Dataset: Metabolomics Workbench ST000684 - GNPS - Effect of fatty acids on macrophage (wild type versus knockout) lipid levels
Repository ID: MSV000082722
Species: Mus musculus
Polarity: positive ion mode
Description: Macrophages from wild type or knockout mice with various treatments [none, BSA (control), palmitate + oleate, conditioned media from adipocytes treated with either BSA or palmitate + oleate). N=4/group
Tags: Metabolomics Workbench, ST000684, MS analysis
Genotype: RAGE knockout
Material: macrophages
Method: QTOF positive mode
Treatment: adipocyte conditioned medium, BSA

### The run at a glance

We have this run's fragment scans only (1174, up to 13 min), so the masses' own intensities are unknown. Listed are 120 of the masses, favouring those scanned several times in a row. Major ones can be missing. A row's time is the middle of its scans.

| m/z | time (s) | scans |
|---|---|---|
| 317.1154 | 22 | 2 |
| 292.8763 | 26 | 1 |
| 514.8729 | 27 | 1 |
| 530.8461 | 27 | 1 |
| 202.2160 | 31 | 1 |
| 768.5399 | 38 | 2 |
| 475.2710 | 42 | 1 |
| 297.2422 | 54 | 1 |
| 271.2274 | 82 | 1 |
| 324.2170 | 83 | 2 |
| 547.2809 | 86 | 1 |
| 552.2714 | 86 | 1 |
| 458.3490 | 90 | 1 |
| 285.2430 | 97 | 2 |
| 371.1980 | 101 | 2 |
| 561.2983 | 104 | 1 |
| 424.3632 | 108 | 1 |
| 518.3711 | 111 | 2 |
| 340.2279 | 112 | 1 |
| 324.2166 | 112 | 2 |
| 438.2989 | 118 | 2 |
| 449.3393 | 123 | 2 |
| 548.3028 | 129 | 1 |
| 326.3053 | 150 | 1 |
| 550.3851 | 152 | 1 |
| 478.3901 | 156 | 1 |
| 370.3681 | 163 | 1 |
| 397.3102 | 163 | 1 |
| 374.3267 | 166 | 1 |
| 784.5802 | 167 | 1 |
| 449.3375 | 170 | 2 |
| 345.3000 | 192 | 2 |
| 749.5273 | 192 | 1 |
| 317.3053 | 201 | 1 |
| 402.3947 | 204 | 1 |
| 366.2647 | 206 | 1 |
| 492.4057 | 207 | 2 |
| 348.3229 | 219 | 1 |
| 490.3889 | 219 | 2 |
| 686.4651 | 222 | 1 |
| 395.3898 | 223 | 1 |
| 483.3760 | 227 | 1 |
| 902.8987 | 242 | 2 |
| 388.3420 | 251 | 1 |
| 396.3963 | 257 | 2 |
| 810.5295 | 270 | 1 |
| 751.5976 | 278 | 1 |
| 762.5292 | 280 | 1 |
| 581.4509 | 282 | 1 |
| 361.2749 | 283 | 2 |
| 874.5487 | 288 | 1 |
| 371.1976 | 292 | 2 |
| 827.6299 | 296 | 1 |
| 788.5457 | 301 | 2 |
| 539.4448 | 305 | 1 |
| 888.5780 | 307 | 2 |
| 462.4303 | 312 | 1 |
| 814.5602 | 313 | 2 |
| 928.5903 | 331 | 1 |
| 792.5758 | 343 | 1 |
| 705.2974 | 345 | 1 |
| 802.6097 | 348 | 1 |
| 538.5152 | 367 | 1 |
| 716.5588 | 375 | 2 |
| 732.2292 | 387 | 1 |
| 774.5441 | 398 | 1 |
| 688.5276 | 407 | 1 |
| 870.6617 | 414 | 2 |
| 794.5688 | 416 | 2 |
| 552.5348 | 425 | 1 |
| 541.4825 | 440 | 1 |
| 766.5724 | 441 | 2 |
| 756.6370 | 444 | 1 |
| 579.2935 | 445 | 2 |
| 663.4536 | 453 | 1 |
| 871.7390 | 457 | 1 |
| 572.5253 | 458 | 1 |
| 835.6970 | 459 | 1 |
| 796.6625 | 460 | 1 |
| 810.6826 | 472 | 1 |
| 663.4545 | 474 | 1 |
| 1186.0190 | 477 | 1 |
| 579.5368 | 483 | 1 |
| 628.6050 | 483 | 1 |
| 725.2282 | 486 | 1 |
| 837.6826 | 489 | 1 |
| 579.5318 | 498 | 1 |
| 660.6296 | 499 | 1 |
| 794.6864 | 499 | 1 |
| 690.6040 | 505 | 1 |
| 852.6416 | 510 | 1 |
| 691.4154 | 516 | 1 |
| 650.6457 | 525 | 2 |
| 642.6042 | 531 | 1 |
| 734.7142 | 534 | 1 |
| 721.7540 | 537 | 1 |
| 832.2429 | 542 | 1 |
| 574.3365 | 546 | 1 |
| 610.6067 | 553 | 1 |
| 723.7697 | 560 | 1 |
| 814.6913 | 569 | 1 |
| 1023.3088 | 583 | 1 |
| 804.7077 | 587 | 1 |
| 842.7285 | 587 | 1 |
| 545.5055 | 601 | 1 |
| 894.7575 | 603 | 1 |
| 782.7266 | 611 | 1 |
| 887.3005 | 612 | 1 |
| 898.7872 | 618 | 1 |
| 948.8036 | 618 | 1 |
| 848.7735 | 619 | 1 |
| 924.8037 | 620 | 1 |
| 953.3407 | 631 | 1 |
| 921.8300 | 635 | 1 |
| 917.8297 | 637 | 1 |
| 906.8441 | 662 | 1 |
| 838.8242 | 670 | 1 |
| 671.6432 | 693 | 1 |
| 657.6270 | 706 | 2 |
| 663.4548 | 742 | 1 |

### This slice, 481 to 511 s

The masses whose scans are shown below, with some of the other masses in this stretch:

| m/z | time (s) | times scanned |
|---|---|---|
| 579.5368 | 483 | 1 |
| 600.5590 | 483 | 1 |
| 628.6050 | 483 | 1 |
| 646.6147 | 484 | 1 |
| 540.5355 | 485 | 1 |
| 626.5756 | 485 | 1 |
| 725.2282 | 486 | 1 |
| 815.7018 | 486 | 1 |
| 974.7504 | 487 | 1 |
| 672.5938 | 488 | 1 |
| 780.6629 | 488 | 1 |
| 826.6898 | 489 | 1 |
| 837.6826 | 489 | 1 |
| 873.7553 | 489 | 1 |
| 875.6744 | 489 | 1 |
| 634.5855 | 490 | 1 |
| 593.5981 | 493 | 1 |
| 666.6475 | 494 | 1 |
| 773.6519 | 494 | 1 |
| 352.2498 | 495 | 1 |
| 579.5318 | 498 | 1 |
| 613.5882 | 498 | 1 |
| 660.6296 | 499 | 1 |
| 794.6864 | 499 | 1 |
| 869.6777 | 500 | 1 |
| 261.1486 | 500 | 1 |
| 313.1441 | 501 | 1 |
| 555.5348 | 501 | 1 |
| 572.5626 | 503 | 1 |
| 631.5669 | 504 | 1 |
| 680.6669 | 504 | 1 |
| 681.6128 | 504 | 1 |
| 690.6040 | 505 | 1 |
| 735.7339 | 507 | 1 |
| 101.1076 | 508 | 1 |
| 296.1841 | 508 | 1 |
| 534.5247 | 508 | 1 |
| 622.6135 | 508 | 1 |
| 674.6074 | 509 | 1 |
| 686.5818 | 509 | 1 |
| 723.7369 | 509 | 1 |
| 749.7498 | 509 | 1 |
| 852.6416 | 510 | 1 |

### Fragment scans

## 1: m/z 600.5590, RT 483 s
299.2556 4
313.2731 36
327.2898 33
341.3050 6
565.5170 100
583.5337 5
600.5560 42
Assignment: Level 3: DG 16:0_17:0 | C36H70O5 | [M+NH4]+.
Peak assignments: 313.2731 C19H37O3+; 327.2898 C20H39O3+; 341.3050 C21H41O3+; 565.5170 C36H69O4+ loss of H2O + NH3; 600.5560 C36H74NO5+ precursor

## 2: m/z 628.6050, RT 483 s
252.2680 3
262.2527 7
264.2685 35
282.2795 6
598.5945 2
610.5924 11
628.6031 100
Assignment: Composition C42H78NO2+; not identified further.
Peak assignments: 252.2680 C17H34N+; 262.2527 C18H32N+; 264.2685 C18H34N+; 282.2795 C18H36NO+; 598.5945 C41H76NO+ loss of CH2O; 610.5924 C42H76NO+ loss of H2O

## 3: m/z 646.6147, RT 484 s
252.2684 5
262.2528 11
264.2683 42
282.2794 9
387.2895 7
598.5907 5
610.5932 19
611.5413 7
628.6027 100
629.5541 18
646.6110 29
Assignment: Level 3: Cer 18:1;O2/24:2 | C42H79NO3 | [M+H]+.
Peak assignments: 252.2684 C17H34N+; 262.2528 C18H32N+; 264.2683 C18H34N+; 282.2794 C18H36NO+; 598.5907 C41H76NO+ loss of CH4O2; 610.5932 C42H76NO+ loss of 2 H2O; 628.6027 C42H78NO2+ loss of H2O; 646.6110 C42H80NO3+ precursor

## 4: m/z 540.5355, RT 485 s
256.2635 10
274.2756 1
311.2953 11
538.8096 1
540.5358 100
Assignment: Composition C34H70NO3+; not identified further.
Peak assignments: 256.2635 C16H34NO+; 311.2953 C20H39O2+; 540.5358 C34H70NO3+ precursor

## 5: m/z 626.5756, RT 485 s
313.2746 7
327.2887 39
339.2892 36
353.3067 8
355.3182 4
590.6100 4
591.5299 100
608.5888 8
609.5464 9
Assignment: DG 17:0_18:1, C38H72O5, [M+NH4]+; diacylglycerol by its class-specific fragments.
Peak assignments: 313.2746 C19H37O3+; 327.2887 C20H39O3+; 339.2892 C21H39O3+; 353.3067 C22H41O3+; 609.5464 C38H73O5+ loss of NH3

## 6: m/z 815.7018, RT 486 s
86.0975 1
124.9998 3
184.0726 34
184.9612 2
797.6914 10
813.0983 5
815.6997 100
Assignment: sphingomyelin; SM 42:1;O2; C47H95N2O6P; [M+H]+.
Peak assignments: 124.9998 C2H6O4P+; 184.0726 C5H15NO4P+; 797.6914 C47H94N2O5P+ loss of H2O; 815.6997 C47H96N2O6P+ precursor

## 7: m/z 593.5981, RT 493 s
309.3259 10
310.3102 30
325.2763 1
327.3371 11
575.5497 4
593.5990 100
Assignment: Likely CCCCCCCCCCCCCCCCCC(=O)NCCNC(=O)CCCCCCCCCCCCCCCCC or a close isomer (C38H76N2O2, [M+H]+).
Peak assignments: 309.3259 C20H41N2+; 310.3102 C20H40NO+; 327.3371 C20H43N2O+; 593.5990 C38H77N2O2+ precursor

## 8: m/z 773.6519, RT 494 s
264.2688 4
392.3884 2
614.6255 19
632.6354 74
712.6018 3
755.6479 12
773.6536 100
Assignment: Tentatively the lipid PE-Cer 42:1;O2 (C44H89N2O6P, [M+H]+).
Peak assignments: 264.2688 C18H34N+; 614.6255 C42H80NO+; 632.6354 C42H82NO2+; 712.6018 C42H83NO5P+ loss of C2H7NO; 773.6536 C44H90N2O6P+ precursor

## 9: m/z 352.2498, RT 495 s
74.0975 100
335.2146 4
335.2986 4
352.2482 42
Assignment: Composition C20H34NO4+; not identified further. A better scan would help confirm this.

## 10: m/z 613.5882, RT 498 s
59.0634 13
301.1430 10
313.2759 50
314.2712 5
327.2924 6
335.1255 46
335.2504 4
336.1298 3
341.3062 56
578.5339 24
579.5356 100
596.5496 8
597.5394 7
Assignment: Best ion formula, uncertain: C37H77N2O4+.

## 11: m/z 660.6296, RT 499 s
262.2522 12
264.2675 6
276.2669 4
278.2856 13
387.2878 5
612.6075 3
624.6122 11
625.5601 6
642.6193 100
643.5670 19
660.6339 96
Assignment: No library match. Tentative formulas, best first: C43H82NO3+ 0.97. The first would be C43H81NO3 as [M+H]+. If C43H82NO3+: assigned product ions: 642.6193 C43H80NO2+, 278.2856 C19H36N+, 264.2675 C18H34N+, 262.2522 C18H32N+. Mass differences fit H2O to 642.6193.

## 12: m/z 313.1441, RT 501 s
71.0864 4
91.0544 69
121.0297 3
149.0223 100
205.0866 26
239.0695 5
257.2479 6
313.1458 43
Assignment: Likely Benzyl butyl phthalate, CCCCOC(=O)c1ccccc1C(=O)OCc1ccccc1 or a close isomer (C19H20O4, [M+H]+). A better scan would help confirm this.
Peak assignments: 71.0864 C5H11+; 91.0544 C7H7+; 149.0223 C8H5O3+; 205.0866 C12H13O3+; 239.0695 C15H11O3+ loss of C4H10O; 313.1458 C19H21O4+ precursor

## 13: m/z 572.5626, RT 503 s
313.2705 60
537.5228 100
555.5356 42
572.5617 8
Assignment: Best ion formula, uncertain: C35H74NO4+.
Peak assignments: 537.5228 C35H69O3+ loss of H2O + NH3; 555.5356 C35H71O4+ loss of NH3; 572.5617 C35H74NO4+ precursor

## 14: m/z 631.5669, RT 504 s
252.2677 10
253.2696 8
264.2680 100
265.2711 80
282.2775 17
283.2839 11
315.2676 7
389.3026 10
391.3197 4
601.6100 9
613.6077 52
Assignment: Composition C41H75O4+; not identified further. This ion alone may not settle the call.

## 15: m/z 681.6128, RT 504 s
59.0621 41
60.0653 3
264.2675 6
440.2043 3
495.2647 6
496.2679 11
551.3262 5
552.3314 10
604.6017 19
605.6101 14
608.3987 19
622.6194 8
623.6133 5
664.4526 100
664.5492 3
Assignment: Best ion formula, uncertain: C41H81N2O5+. This ion alone may not settle the call.

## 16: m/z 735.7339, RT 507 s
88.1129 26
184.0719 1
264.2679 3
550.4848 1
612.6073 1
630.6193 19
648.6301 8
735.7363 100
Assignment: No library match. Tentative formulas, best first: C47H95N2O3+ 0.28. By mass alone: 88.1129 C5H14N+.

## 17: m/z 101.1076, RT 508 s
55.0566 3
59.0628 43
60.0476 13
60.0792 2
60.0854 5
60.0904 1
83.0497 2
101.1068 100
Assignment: Composition C5H13N2+; not identified further. A better scan would help confirm this.

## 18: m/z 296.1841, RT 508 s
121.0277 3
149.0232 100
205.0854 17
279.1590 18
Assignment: Likely Dibutyl phthalate, CCCCOC(=O)c1ccccc1C(=O)OCCCC or a close isomer (C16H22O4, [M+NH4]+).
Chance of each structure for C16H22O4 [M+NH4]+: Dibutyl phthalate, CCCCOC(=O)c1ccccc1C(=O)OCCCC (0.45); Diisobutyl phthalate, CC(C)COC(=O)c1ccccc1C(=O)OCC(C)C (0.03); something else (0.52)
Peak assignments: 149.0232 C8H5O3+; 279.1590 C16H23O4+ loss of NH3

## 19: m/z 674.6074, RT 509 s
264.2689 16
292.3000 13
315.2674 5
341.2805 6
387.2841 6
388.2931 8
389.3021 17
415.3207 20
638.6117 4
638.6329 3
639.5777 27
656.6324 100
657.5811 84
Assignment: Composition C43H80NO4+; not identified further.

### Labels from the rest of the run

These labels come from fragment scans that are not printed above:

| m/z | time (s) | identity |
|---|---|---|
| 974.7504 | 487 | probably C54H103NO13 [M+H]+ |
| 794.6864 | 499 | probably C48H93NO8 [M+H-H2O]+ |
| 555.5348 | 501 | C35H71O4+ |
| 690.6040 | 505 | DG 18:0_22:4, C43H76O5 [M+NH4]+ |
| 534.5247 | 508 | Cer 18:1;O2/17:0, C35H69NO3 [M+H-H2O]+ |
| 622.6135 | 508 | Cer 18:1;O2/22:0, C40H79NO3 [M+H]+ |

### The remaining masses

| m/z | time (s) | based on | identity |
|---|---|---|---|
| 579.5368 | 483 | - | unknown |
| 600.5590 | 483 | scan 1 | DG 16:0_17:0, C36H70O5 [M+NH4]+ |
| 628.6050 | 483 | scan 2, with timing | probably [M+H-H2O]+ of the molecule that gives 646.6147 (Cer 18:1;O2/24:2) |
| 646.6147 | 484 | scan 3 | Cer 18:1;O2/24:2, C42H79NO3 [M+H]+ |
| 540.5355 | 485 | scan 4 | C34H70NO3+ |
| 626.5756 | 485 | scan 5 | DG 17:0_18:1, C38H72O5 [M+NH4]+ |
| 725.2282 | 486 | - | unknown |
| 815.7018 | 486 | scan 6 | SM 42:1;O2, C47H95N2O6P [M+H]+ |
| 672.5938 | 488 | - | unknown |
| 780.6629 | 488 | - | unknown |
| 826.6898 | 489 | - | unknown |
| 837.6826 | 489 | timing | probably [M+Na]+ of the molecule that gives 815.7018 (SM 42:1;O2) |
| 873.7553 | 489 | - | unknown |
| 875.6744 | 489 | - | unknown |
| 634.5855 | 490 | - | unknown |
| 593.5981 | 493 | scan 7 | likely CCCCCCCCCCCCCCCCCC(=O)NCCNC(=O)CCCCCCCCCCCCCCCCC or an isomer, C38H76N2O2 [M+H]+, usually a lab contaminant |
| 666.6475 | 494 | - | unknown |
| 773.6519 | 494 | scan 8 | tentatively PE-Cer 42:1;O2, C44H89N2O6P [M+H]+ |
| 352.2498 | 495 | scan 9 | probably C20H34NO4+ |
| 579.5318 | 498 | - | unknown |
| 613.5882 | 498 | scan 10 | tentatively C37H77N2O4+ |
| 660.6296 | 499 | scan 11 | unknown |
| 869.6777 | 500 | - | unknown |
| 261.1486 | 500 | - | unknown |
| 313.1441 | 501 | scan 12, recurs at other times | likely Benzyl butyl phthalate or an isomer, C19H20O4 [M+H]+, usually a lab contaminant (perhaps background, or a peak's tail) |
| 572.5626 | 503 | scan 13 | tentatively C35H74NO4+ |
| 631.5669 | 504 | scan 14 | probably C41H75O4+ |
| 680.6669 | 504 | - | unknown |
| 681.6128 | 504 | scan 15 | tentatively C41H81N2O5+ |
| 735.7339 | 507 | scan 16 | unknown |
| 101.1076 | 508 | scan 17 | probably C5H13N2+ |
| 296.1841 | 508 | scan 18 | likely Dibutyl phthalate or an isomer, C16H22O4 [M+NH4]+, usually a lab contaminant |
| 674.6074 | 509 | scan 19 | probably C43H80NO4+ |
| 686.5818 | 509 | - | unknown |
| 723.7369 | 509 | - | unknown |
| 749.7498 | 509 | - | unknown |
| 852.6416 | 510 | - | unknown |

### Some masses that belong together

- At 484 s, 2 masses probably come from one molecule, Cer 18:1;O2/24:2 (C42H79NO3): 646.6147 [M+H]+ and 628.6050 [M+H-H2O]+.
- At 486 s, 2 masses probably come from one molecule, SM 42:1;O2 (C47H95N2O6P): 815.7018 [M+H]+ and 837.6826 [M+Na]+.